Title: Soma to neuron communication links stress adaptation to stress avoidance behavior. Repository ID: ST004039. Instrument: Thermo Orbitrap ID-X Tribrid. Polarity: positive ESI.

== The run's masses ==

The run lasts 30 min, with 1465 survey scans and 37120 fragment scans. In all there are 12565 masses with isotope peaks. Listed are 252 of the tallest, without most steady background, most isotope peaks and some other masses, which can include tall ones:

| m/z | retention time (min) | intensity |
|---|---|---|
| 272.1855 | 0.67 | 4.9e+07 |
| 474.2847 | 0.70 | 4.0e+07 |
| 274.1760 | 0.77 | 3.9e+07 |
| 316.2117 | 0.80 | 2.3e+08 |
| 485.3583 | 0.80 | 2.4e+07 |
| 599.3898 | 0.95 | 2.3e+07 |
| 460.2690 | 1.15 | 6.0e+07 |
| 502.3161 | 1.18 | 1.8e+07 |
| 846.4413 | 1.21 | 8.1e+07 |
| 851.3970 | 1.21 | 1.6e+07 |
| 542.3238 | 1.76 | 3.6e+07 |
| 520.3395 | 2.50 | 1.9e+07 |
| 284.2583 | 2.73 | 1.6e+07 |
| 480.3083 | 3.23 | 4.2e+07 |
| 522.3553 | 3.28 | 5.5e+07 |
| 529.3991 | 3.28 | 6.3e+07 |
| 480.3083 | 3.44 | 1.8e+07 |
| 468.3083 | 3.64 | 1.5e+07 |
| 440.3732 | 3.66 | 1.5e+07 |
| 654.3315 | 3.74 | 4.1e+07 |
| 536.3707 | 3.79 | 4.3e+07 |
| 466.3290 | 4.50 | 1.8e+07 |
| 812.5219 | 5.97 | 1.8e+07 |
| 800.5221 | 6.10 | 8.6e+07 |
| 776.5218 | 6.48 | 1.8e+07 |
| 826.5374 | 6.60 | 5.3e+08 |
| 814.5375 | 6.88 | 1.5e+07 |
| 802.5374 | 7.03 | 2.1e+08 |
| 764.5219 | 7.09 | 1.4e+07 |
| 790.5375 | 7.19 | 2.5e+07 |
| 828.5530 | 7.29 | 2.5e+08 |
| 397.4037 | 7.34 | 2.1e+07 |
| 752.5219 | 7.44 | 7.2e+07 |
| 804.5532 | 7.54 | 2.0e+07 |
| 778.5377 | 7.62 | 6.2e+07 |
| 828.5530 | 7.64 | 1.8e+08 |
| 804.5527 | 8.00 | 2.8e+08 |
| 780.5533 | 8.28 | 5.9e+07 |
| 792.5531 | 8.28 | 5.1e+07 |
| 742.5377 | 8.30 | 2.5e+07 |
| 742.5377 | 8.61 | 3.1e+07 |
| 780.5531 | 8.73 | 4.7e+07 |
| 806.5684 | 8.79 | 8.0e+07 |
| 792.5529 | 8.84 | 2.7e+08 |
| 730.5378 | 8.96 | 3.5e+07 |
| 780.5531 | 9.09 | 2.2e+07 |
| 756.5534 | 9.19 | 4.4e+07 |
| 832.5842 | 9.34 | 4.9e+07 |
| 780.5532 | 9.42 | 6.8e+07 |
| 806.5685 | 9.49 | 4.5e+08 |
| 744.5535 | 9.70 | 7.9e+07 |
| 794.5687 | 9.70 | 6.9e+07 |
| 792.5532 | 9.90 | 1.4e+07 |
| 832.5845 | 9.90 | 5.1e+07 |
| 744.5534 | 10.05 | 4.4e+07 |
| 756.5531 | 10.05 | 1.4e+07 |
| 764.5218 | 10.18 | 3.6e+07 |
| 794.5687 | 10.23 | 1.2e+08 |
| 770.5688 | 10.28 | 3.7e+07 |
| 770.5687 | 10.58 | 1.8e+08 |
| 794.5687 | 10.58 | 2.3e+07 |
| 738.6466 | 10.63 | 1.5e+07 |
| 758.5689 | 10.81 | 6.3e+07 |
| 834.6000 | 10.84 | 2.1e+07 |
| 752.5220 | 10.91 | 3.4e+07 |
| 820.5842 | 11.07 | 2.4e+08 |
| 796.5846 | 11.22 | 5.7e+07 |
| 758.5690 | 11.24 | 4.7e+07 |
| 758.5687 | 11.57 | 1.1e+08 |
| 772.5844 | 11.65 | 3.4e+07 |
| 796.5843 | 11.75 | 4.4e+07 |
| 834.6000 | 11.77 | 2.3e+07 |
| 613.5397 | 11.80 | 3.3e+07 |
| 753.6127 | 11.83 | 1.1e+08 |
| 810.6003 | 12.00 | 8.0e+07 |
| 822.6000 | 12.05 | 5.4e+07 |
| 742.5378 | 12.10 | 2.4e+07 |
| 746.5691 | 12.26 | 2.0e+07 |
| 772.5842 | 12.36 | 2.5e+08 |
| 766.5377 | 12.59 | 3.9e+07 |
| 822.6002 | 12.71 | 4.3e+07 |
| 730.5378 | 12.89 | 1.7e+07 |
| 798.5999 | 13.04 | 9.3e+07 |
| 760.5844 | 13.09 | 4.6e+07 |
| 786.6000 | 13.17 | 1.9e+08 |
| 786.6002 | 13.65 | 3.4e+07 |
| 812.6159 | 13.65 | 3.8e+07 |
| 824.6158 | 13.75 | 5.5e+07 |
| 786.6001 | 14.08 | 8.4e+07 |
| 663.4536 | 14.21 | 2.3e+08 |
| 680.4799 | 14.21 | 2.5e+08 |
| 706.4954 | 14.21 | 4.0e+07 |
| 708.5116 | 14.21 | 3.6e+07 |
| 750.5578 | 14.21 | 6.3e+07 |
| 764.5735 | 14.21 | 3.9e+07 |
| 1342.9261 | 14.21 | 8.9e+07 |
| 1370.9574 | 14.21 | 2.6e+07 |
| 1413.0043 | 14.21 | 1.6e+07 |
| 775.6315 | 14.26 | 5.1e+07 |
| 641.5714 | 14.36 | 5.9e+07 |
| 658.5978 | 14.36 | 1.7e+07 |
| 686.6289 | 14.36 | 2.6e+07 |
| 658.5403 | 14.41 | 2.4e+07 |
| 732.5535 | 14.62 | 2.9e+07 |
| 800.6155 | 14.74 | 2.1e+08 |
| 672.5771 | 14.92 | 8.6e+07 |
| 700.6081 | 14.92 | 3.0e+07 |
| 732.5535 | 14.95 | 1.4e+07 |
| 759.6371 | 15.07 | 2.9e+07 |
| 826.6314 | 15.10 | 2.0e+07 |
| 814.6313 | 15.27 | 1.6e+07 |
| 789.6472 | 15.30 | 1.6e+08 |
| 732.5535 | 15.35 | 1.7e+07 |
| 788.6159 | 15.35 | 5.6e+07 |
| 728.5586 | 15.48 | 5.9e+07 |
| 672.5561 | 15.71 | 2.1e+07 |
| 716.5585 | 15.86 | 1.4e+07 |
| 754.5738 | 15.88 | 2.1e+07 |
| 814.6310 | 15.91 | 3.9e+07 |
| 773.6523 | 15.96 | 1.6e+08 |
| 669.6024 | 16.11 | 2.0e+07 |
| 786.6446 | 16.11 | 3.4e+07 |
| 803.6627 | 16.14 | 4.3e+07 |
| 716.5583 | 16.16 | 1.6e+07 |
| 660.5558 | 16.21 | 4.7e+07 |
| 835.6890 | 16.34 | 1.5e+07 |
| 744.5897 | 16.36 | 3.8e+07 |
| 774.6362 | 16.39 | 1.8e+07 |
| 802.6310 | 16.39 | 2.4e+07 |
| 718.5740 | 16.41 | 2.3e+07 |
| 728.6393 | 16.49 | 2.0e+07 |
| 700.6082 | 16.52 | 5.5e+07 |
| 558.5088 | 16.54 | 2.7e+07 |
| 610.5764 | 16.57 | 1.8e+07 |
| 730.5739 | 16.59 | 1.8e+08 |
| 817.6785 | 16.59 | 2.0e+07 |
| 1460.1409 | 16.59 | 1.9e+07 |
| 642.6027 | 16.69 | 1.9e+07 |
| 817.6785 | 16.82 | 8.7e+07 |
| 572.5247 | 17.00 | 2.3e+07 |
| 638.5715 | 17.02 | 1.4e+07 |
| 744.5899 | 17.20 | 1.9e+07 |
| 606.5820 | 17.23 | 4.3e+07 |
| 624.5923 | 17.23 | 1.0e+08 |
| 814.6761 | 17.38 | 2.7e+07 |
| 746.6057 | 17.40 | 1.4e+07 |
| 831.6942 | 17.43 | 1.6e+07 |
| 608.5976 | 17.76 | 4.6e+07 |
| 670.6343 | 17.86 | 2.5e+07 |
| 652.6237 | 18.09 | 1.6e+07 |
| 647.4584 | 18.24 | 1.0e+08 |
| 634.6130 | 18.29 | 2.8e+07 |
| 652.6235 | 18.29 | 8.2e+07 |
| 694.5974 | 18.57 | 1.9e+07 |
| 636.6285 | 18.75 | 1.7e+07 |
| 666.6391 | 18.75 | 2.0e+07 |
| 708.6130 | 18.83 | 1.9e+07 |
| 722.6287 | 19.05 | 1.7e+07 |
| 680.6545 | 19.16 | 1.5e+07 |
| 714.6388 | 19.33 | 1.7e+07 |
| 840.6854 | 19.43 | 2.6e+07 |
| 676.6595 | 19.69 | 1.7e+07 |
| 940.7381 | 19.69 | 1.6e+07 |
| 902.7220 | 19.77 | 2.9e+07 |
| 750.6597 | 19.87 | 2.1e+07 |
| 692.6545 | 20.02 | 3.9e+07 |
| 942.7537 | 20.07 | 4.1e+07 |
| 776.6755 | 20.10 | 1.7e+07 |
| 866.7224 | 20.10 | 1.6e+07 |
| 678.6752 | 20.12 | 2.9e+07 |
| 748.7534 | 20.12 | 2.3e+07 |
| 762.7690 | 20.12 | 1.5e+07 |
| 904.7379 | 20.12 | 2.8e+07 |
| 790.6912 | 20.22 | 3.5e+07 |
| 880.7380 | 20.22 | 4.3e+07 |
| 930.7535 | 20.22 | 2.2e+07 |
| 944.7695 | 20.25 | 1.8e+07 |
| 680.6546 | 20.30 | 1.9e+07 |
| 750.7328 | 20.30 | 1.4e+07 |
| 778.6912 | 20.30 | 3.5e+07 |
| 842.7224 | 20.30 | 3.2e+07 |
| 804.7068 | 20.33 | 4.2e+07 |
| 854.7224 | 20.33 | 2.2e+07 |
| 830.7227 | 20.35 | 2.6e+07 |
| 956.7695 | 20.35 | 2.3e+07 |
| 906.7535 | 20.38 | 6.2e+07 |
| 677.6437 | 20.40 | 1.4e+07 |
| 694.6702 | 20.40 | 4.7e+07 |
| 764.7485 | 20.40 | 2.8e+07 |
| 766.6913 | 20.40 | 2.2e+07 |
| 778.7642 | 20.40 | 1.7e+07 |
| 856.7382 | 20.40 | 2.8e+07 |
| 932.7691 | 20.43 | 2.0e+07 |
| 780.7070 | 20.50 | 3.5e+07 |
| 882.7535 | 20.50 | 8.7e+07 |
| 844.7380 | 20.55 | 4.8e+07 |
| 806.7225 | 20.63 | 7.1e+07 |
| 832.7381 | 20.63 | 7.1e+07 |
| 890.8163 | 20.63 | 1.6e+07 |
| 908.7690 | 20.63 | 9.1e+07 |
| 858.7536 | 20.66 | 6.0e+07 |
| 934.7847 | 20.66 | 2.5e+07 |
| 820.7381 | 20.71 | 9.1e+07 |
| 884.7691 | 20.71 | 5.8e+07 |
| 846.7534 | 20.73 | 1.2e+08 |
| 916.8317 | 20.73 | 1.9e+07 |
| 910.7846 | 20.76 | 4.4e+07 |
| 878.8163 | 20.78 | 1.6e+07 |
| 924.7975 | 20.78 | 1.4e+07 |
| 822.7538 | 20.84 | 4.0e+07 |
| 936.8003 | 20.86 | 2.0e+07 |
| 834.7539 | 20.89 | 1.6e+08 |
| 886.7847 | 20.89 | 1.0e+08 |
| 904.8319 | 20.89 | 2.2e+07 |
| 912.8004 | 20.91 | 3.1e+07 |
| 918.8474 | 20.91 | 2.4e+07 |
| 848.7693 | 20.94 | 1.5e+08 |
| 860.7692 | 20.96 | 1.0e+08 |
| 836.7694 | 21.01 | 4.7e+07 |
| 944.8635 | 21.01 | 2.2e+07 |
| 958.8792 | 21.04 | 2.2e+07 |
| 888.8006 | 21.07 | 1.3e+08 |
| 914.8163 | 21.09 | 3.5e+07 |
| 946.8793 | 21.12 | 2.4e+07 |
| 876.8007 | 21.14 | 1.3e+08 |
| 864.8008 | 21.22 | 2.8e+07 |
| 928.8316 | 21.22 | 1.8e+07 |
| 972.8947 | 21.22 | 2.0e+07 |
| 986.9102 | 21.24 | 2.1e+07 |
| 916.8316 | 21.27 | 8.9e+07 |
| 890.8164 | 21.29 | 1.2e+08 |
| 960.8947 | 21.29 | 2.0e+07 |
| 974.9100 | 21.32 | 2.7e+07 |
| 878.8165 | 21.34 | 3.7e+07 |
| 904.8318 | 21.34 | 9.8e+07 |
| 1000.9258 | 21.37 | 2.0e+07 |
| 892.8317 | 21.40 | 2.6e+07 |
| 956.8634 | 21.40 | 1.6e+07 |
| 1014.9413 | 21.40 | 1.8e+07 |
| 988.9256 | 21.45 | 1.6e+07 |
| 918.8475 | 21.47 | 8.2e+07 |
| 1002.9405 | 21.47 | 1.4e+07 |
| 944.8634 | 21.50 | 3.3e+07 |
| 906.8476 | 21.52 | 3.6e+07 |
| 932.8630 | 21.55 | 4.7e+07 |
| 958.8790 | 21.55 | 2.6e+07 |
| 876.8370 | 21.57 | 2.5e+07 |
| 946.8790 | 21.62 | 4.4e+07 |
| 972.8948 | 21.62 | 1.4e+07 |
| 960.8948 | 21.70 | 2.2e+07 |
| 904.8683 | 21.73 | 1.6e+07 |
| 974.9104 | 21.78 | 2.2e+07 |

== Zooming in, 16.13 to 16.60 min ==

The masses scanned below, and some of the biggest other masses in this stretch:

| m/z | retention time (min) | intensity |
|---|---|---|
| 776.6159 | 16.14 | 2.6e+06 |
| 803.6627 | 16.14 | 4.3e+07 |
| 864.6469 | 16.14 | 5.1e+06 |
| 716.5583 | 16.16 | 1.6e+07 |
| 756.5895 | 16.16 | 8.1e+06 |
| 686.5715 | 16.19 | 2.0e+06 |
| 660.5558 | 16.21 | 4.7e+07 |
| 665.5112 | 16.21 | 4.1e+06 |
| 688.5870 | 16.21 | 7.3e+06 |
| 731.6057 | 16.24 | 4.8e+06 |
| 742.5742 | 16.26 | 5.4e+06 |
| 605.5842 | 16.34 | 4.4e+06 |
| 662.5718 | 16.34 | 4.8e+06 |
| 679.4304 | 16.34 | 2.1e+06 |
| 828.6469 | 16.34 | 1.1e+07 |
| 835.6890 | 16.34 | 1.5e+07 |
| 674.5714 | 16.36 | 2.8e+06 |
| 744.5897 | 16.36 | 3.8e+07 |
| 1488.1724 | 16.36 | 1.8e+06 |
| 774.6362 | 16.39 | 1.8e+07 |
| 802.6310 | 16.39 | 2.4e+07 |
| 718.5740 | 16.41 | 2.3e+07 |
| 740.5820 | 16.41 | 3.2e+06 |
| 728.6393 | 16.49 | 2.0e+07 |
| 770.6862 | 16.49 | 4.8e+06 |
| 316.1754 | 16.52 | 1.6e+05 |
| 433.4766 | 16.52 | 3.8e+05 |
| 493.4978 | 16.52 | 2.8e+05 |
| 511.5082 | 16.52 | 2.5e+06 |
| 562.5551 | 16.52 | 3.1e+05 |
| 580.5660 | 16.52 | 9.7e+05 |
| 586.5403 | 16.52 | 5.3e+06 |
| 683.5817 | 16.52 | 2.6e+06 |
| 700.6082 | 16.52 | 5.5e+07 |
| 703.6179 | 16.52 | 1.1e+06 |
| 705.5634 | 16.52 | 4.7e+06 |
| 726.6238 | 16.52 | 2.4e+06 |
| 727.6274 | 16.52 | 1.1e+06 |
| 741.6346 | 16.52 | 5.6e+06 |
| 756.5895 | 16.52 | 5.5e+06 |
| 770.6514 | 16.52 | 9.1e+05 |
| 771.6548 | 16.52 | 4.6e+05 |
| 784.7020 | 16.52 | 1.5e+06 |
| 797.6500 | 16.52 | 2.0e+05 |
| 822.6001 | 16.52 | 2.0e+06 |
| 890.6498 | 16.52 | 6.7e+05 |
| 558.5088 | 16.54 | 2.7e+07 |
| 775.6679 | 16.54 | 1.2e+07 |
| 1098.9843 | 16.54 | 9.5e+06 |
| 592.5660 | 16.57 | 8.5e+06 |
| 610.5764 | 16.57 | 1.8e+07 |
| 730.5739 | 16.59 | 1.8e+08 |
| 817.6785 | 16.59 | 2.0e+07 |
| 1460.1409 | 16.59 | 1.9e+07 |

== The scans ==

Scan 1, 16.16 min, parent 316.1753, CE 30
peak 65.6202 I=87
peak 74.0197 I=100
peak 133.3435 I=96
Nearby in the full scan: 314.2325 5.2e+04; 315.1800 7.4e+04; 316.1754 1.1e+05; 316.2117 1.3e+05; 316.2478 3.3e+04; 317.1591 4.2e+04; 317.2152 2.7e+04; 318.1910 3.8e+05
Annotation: Ion formula probably C15H26NO6+. A better scan would help confirm this. Much of the strong signal is not assigned to this ion. The spectrum may be mixed.

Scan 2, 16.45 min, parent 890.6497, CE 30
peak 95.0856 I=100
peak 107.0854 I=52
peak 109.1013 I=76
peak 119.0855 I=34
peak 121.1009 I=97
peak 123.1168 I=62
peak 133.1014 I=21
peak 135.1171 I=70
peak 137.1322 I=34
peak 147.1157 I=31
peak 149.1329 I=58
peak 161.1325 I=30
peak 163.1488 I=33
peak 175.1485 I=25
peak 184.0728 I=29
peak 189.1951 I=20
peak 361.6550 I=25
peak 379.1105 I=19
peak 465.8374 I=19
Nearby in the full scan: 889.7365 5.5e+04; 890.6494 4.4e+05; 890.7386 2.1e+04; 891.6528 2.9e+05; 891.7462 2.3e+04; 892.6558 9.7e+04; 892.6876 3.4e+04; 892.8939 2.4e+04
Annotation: Low-mass fragments fit 161.1325 C12H17+, 137.1322 C10H17+, 123.1168 C9H15+, 121.1009 C9H13+, 119.0855 C9H11+, 109.1013 C8H13+, 107.0854 C8H11+, 95.0856 C7H11+.

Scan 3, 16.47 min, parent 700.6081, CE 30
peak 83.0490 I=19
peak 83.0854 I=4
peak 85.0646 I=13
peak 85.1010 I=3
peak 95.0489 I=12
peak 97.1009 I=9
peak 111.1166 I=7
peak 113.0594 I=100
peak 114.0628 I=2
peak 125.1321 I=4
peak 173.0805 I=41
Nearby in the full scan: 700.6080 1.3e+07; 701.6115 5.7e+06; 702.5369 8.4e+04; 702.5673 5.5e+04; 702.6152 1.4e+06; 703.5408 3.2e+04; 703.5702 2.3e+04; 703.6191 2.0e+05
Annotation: The ion is C41H82NO7+. Confidence 0.95.
Peak formulas, by exact mass: 83.0490 = C5H7O+; 83.0854 = C6H11+; 85.0646 = C5H9O+; 95.0489 = C6H7O+; 97.1009 = C7H13+; 111.1166 = C8H15+; 113.0594 = C6H9O2+; 125.1321 = C9H17+; 173.0805 = C8H13O4+

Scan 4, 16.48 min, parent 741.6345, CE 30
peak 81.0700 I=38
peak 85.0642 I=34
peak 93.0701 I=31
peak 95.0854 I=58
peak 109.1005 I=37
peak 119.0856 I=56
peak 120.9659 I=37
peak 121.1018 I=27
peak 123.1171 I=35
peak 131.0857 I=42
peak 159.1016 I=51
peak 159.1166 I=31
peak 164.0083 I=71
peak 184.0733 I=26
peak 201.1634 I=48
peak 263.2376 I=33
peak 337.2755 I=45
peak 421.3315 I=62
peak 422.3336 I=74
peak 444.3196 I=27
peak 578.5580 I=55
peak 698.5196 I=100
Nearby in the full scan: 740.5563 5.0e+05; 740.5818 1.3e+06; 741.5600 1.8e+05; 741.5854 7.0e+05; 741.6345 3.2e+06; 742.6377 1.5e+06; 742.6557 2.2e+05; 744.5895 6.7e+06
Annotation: The ion is C43H85N2O7+. Another ion of the same compound would help confirm this. Confidence 0.93.
Peak formulas, by exact mass: 81.0700 = C6H9+; 85.0642 = C5H9O+; 93.0701 = C7H9+; 95.0854 = C7H11+; 109.1005 = C8H13+; 119.0856 = C9H11+; 121.1018 = C9H13+; 123.1171 = C9H15+; 131.0857 = C10H11+; 159.1016 = C8H15O3+; 159.1166 = C12H15+; 201.1634 = C15H21+; 337.2755 = C24H35N+•

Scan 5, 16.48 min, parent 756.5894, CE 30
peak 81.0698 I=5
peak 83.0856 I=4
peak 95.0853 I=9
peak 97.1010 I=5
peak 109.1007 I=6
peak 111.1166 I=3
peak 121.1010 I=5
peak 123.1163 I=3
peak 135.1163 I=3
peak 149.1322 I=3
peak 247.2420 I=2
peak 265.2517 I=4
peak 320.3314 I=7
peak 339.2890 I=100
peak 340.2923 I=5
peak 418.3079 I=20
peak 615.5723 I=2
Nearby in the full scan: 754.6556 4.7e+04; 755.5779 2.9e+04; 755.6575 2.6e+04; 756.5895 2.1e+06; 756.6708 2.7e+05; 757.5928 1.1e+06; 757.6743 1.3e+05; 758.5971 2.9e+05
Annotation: [M+H]+ of PE O-38:3, C43H82NO7P. Confidence 0.99.
Peak formulas, by exact mass: 81.0698 = C6H9+; 95.0853 = C7H11+; 97.1010 = C7H13+; 109.1007 = C8H13+; 121.1010 = C9H13+; 320.3314 = C22H42N+; 339.2890 = C21H39O3+; 418.3079 = C22H45NO4P+

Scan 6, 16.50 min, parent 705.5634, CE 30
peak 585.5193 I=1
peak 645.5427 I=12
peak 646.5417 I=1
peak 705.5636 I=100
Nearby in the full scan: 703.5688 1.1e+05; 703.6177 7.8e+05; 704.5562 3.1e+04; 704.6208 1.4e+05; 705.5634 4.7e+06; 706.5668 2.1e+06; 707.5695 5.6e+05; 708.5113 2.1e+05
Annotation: Elutes with scan 3, and together they fit one molecule, C41H78O7, as [M+NH4]+ there and [M+Na]+ here. That would make the ion C41H78NaO7+.
Peak formulas, by exact mass: 585.5193 = C37H70NaO3+; 705.5636 = C41H78NaO7+ precursor

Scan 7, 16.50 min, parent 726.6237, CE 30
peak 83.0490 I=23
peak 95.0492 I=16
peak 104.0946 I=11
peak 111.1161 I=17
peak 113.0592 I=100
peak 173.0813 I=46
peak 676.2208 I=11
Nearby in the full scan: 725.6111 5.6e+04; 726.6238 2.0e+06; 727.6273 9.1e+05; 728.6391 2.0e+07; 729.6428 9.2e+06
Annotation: Low-mass fragments fit 113.0592 C6H9O2+, 95.0492 C6H7O+, 83.0490 C5H7O+.

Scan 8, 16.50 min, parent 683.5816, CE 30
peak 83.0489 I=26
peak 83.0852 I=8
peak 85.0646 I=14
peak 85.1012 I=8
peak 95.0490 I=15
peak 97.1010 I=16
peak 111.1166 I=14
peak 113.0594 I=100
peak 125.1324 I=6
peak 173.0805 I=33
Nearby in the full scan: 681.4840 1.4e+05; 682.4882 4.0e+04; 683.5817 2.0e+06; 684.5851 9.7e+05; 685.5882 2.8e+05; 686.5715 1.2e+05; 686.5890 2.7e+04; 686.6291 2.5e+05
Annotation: Elutes with scan 6, and together they fit one molecule, C41H78O7, as [M+Na]+ there and [M+H]+ here. So this ion is probably C41H79O7+.
Peak formulas, by exact mass: 83.0489 = C5H7O+; 83.0852 = C6H11+; 85.0646 = C5H9O+; 85.1012 = C6H13+; 95.0490 = C6H7O+; 97.1010 = C7H13+; 111.1166 = C8H15+; 113.0594 = C6H9O2+; 125.1324 = C9H17+; 173.0805 = C8H13O4+

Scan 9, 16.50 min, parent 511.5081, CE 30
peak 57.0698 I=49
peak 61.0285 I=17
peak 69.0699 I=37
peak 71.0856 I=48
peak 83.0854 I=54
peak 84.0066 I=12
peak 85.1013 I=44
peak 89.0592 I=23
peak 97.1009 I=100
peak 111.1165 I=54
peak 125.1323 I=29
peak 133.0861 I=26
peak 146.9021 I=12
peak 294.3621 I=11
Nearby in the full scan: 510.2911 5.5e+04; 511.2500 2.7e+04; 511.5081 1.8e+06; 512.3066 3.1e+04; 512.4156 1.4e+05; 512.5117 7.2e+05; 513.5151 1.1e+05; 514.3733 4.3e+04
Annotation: C33H67O3+; most likely C33H66O3 as [M+H]+. No structure assigned. Confidence 0.78.
Peak formulas, by exact mass: 57.0698 = C4H9+; 61.0285 = C2H5O2+; 69.0699 = C5H9+; 71.0856 = C5H11+; 83.0854 = C6H11+; 85.1013 = C6H13+; 97.1009 = C7H13+; 111.1165 = C8H15+; 125.1323 = C9H17+

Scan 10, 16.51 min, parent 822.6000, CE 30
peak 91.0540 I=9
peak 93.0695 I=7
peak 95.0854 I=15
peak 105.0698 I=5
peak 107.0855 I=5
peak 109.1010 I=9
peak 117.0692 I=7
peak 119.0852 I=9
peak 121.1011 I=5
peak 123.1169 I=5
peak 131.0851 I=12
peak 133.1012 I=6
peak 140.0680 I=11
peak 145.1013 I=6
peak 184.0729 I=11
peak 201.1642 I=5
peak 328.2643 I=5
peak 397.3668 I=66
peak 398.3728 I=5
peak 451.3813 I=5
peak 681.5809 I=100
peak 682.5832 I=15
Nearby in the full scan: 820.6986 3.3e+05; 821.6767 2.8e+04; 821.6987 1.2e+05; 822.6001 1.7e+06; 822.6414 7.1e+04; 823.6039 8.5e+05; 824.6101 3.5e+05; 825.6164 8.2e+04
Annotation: The ion is C47H85NO8P+. Confidence 1.00. Class: Glycerophospholipids.
Peak formulas, by exact mass: 91.0540 = C7H7+; 93.0695 = C7H9+; 95.0854 = C7H11+; 105.0698 = C8H9+; 107.0855 = C8H11+; 109.1010 = C8H13+; 117.0692 = C9H9+; 119.0852 = C9H11+; 121.1011 = C9H13+; 123.1169 = C9H15+; 131.0851 = C10H11+; 133.1012 = C10H13+; 145.1013 = C11H13+; 184.0729 = C5H15NO4P+; 201.1642 = C15H21+; 397.3668 = C25H49O3+; 681.5809 = C45H77O4+

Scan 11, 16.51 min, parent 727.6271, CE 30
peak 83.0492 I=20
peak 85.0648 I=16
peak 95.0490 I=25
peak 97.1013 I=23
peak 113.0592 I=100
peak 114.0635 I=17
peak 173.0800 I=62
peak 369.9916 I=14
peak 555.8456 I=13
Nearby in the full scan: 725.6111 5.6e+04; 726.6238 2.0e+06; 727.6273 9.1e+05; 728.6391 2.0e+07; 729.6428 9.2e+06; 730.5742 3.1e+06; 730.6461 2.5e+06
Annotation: Low-mass fragments fit 113.0592 C6H9O2+, 97.1013 C7H13+, 95.0490 C6H7O+, 85.0648 C5H9O+, 83.0492 C5H7O+.

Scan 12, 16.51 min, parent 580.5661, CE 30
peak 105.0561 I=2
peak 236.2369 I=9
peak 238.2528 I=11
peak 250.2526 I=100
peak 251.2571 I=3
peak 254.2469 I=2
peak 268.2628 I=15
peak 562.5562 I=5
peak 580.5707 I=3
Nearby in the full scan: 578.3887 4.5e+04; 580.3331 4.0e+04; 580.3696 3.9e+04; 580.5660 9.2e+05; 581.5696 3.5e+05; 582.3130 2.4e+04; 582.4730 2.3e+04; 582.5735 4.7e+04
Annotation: The ion is C37H74NO3+. Confidence 1.00. Class: Sphingolipids.
Peak formulas, by exact mass: 236.2369 = C16H30N+; 238.2528 = C16H32N+; 250.2526 = C17H32N+; 268.2628 = C17H34NO+; 562.5562 = C37H72NO2+ (loss of H2O); 580.5707 = C37H74NO3+ precursor

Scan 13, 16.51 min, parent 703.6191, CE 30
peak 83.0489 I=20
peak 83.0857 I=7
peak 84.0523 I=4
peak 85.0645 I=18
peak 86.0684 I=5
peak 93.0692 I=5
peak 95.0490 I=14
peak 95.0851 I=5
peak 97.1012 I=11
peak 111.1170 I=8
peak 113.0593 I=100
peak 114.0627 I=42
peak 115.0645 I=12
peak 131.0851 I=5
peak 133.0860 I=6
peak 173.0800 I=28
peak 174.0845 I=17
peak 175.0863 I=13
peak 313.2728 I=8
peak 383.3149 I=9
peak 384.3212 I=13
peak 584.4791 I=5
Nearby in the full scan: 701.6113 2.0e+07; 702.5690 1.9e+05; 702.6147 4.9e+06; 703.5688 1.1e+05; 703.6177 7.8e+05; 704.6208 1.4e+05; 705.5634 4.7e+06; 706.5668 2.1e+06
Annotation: Low-mass fragments fit 133.0860 C6H13O3+, 113.0593 C6H9O2+, 111.1170 C8H15+, 97.1012 C7H13+, 95.0490 C6H7O+, 85.0645 C5H9O+, 83.0857 C6H11+, 83.0489 C5H7O+.

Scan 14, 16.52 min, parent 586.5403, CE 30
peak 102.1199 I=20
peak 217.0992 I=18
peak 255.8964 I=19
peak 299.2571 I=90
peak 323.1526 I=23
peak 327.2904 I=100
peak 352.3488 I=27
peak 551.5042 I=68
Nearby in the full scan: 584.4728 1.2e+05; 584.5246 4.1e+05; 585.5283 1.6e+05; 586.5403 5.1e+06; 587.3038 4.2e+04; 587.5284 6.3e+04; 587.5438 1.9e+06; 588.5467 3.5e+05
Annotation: Fragments are those of a diacylglycerol. Mass fits DG 15:0_17:0, C35H68O5, as [M+NH4]+. The spectrum gives chain length, not branching or attachment site.
Peak formulas, by exact mass: 299.2571 = C18H35O3+

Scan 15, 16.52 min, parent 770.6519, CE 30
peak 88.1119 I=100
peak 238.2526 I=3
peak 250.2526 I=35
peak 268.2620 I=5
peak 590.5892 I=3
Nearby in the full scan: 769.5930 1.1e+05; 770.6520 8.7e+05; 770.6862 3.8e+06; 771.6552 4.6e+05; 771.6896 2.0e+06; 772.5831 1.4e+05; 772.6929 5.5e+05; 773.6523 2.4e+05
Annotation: Probably HexCer 39:1;O2, C45H87NO8, as [M+H]+. Confidence 0.89. The spectrum may be mixed.
Peak formulas, by exact mass: 88.1119 = C5H14N+; 250.2526 = C17H32N+; 268.2620 = C17H34NO+

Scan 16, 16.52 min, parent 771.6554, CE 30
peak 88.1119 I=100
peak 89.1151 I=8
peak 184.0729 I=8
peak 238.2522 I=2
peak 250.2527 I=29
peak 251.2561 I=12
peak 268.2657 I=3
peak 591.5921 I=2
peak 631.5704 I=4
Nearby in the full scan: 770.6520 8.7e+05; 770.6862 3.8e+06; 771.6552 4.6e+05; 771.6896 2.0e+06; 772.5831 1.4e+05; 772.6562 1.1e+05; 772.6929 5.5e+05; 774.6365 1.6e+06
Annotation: Probably HexCer 39:1;O2, C45H87NO8, as [M+H]+. What was isolated is the M+1 isotope of that ion. Confidence 0.83. The spectrum may be mixed.

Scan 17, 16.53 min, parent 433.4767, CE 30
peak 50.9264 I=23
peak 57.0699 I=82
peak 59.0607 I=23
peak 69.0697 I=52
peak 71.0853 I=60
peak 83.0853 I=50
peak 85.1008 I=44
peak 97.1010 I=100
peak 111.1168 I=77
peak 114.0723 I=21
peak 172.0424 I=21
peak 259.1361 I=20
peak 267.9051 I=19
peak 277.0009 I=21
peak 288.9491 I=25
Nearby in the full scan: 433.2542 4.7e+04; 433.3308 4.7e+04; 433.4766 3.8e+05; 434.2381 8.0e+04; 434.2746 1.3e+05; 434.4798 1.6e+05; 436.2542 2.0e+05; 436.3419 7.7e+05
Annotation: Ion formula probably C31H61+. A better scan would help confirm this. Confidence 0.70.
Peak formulas, by exact mass: 57.0699 = C4H9+; 69.0697 = C5H9+; 71.0853 = C5H11+; 83.0853 = C6H11+; 85.1008 = C6H13+; 97.1010 = C7H13+; 111.1168 = C8H15+

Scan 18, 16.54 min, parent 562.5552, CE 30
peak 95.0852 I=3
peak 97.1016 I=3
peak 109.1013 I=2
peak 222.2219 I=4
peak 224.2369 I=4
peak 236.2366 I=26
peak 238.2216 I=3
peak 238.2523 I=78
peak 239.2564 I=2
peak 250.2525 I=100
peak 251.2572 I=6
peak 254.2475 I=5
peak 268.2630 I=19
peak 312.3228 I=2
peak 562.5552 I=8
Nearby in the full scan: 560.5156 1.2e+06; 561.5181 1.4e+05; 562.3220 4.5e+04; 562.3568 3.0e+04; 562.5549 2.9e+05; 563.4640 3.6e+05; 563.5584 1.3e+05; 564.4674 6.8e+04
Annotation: The ion is C37H72NO2+. Confidence 0.99. Class: Sphingolipids.
Peak formulas, by exact mass: 224.2369 = C15H30N+; 236.2366 = C16H30N+; 238.2523 = C16H32N+; 250.2525 = C17H32N+; 254.2475 = C16H32NO+; 268.2630 = C17H34NO+; 562.5552 = C37H72NO2+ precursor

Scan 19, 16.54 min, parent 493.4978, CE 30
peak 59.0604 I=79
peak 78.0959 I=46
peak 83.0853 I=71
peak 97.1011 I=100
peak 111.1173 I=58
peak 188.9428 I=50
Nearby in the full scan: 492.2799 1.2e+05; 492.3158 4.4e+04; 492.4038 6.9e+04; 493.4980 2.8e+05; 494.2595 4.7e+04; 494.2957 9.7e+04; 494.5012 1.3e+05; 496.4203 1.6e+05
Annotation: Ion formula probably C33H65O2+. A better scan would help confirm this. Confidence 0.73.
Peak formulas, by exact mass: 83.0853 = C6H11+; 97.1011 = C7H13+; 111.1173 = C8H15+

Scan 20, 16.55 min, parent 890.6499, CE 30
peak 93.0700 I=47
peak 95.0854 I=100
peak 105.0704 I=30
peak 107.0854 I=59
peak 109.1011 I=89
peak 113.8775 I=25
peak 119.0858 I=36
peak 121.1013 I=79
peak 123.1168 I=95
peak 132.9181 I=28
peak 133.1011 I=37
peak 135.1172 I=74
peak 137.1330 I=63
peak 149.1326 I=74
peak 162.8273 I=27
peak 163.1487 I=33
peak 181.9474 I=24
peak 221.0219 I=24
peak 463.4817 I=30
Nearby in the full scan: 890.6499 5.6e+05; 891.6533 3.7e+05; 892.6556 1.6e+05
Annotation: Low-mass fragments fit 149.1326 C11H17+, 133.1011 C10H13+, 123.1168 C9H15+, 121.1013 C9H13+, 109.1011 C8H13+, 107.0854 C8H11+, 95.0854 C7H11+, 93.0700 C7H9+.

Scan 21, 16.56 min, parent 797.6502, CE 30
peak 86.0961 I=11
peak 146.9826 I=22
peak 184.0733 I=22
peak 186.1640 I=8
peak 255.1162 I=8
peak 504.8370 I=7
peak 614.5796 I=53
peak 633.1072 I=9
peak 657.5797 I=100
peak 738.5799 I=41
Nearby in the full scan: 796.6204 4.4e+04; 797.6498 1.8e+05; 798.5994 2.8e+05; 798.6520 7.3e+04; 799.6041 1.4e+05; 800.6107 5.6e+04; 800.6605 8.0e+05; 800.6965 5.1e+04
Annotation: The ion is C44H91N2NaO6P+. Another ion of the same compound would help confirm this.

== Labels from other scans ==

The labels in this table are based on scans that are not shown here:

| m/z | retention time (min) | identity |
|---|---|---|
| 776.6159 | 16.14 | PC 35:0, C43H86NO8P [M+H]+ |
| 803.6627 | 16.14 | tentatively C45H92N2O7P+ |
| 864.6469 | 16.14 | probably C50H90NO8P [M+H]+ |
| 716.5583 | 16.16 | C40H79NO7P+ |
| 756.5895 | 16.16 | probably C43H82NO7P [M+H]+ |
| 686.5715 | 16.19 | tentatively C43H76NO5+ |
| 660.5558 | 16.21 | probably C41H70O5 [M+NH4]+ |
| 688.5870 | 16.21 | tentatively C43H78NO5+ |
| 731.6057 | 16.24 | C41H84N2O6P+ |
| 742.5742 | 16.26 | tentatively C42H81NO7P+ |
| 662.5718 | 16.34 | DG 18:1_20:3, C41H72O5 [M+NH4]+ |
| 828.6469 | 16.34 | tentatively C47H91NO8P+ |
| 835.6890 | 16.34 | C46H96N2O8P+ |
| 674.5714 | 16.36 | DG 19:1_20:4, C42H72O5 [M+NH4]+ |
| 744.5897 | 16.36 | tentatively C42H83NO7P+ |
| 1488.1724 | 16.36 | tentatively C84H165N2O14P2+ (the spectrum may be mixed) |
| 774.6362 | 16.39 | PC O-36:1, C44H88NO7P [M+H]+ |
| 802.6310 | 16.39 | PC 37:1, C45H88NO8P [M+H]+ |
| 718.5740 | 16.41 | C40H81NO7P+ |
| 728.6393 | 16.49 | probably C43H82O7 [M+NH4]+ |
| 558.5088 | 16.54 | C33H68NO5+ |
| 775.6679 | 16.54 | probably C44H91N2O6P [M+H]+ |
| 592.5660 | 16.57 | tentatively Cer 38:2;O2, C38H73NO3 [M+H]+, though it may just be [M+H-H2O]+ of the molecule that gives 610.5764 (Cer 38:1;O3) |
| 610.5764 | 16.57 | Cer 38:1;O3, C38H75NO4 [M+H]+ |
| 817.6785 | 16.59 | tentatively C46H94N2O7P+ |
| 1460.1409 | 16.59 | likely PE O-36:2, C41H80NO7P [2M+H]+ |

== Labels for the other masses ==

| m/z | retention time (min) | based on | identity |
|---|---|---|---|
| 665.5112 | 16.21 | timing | probably [M+Na]+ of the molecule that gives 660.5558 (C41H70O5) |
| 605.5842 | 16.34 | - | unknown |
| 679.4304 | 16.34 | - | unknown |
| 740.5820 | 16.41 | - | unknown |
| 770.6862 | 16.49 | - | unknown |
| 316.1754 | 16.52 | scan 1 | tentatively C15H26NO6+ (the spectrum may be mixed) |
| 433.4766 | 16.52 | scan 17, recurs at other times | tentatively C31H61+ (perhaps background, or a peak's tail) |
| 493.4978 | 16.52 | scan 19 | tentatively C33H65O2+ |
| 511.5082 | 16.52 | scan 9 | probably C33H66O3 [M+H]+ |
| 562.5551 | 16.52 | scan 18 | C37H72NO2+ |
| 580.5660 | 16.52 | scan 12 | C37H74NO3+ |
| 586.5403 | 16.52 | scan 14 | DG 15:0_17:0, C35H68O5 [M+NH4]+ |
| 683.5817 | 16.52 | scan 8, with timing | probably [M+H]+ of the molecule that gives 705.5634 (C41H78O7) |
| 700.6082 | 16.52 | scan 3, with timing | probably [M+NH4]+ of the molecule that gives 705.5634 (C41H78O7) |
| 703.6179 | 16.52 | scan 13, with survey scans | probably an isotope peak of 700.6082 |
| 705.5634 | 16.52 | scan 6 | probably C41H78O7 [M+Na]+ |
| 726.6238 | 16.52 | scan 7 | unknown |
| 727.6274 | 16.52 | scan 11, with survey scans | probably an isotope peak of 726.6238 |
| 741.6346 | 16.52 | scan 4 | probably C43H85N2O7+ |
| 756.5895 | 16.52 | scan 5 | PE O-38:3, C43H82NO7P [M+H]+ |
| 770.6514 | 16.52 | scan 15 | likely HexCer 39:1;O2, C45H87NO8 [M+H]+ (the spectrum may be mixed) |
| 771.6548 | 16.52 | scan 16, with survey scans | probably an isotope peak of 770.6514 |
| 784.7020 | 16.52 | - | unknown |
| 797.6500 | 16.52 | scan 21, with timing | probably [M+Na]+ of the molecule that gives 775.6679 (C44H91N2O6P) |
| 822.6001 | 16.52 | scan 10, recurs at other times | C47H85NO8P+ (perhaps background, or a peak's tail) |
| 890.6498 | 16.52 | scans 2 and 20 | unknown |
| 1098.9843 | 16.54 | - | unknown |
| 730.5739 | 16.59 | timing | probably [M+H]+ of the molecule that gives 1460.1409 (likely PE O-36:2) |

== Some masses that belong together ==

- At 16.21 min, 2 masses probably come from one molecule, C41H70O5: 660.5558 [M+NH4]+ and 665.5112 [M+Na]+.
- At 16.52 min, 3 masses probably come from one molecule, C41H78O7: 705.5634 [M+Na]+, 683.5817 [M+H]+ and 700.6082 [M+NH4]+.
- At 16.54 min, 2 masses probably come from one molecule, C44H91N2O6P: 775.6679 [M+H]+ and 797.6500 [M+Na]+.
- At 16.59 min, 2 masses probably come from one molecule, likely PE O-36:2 (C41H80NO7P): 1460.1409 [2M+H]+ and 730.5739 [M+H]+.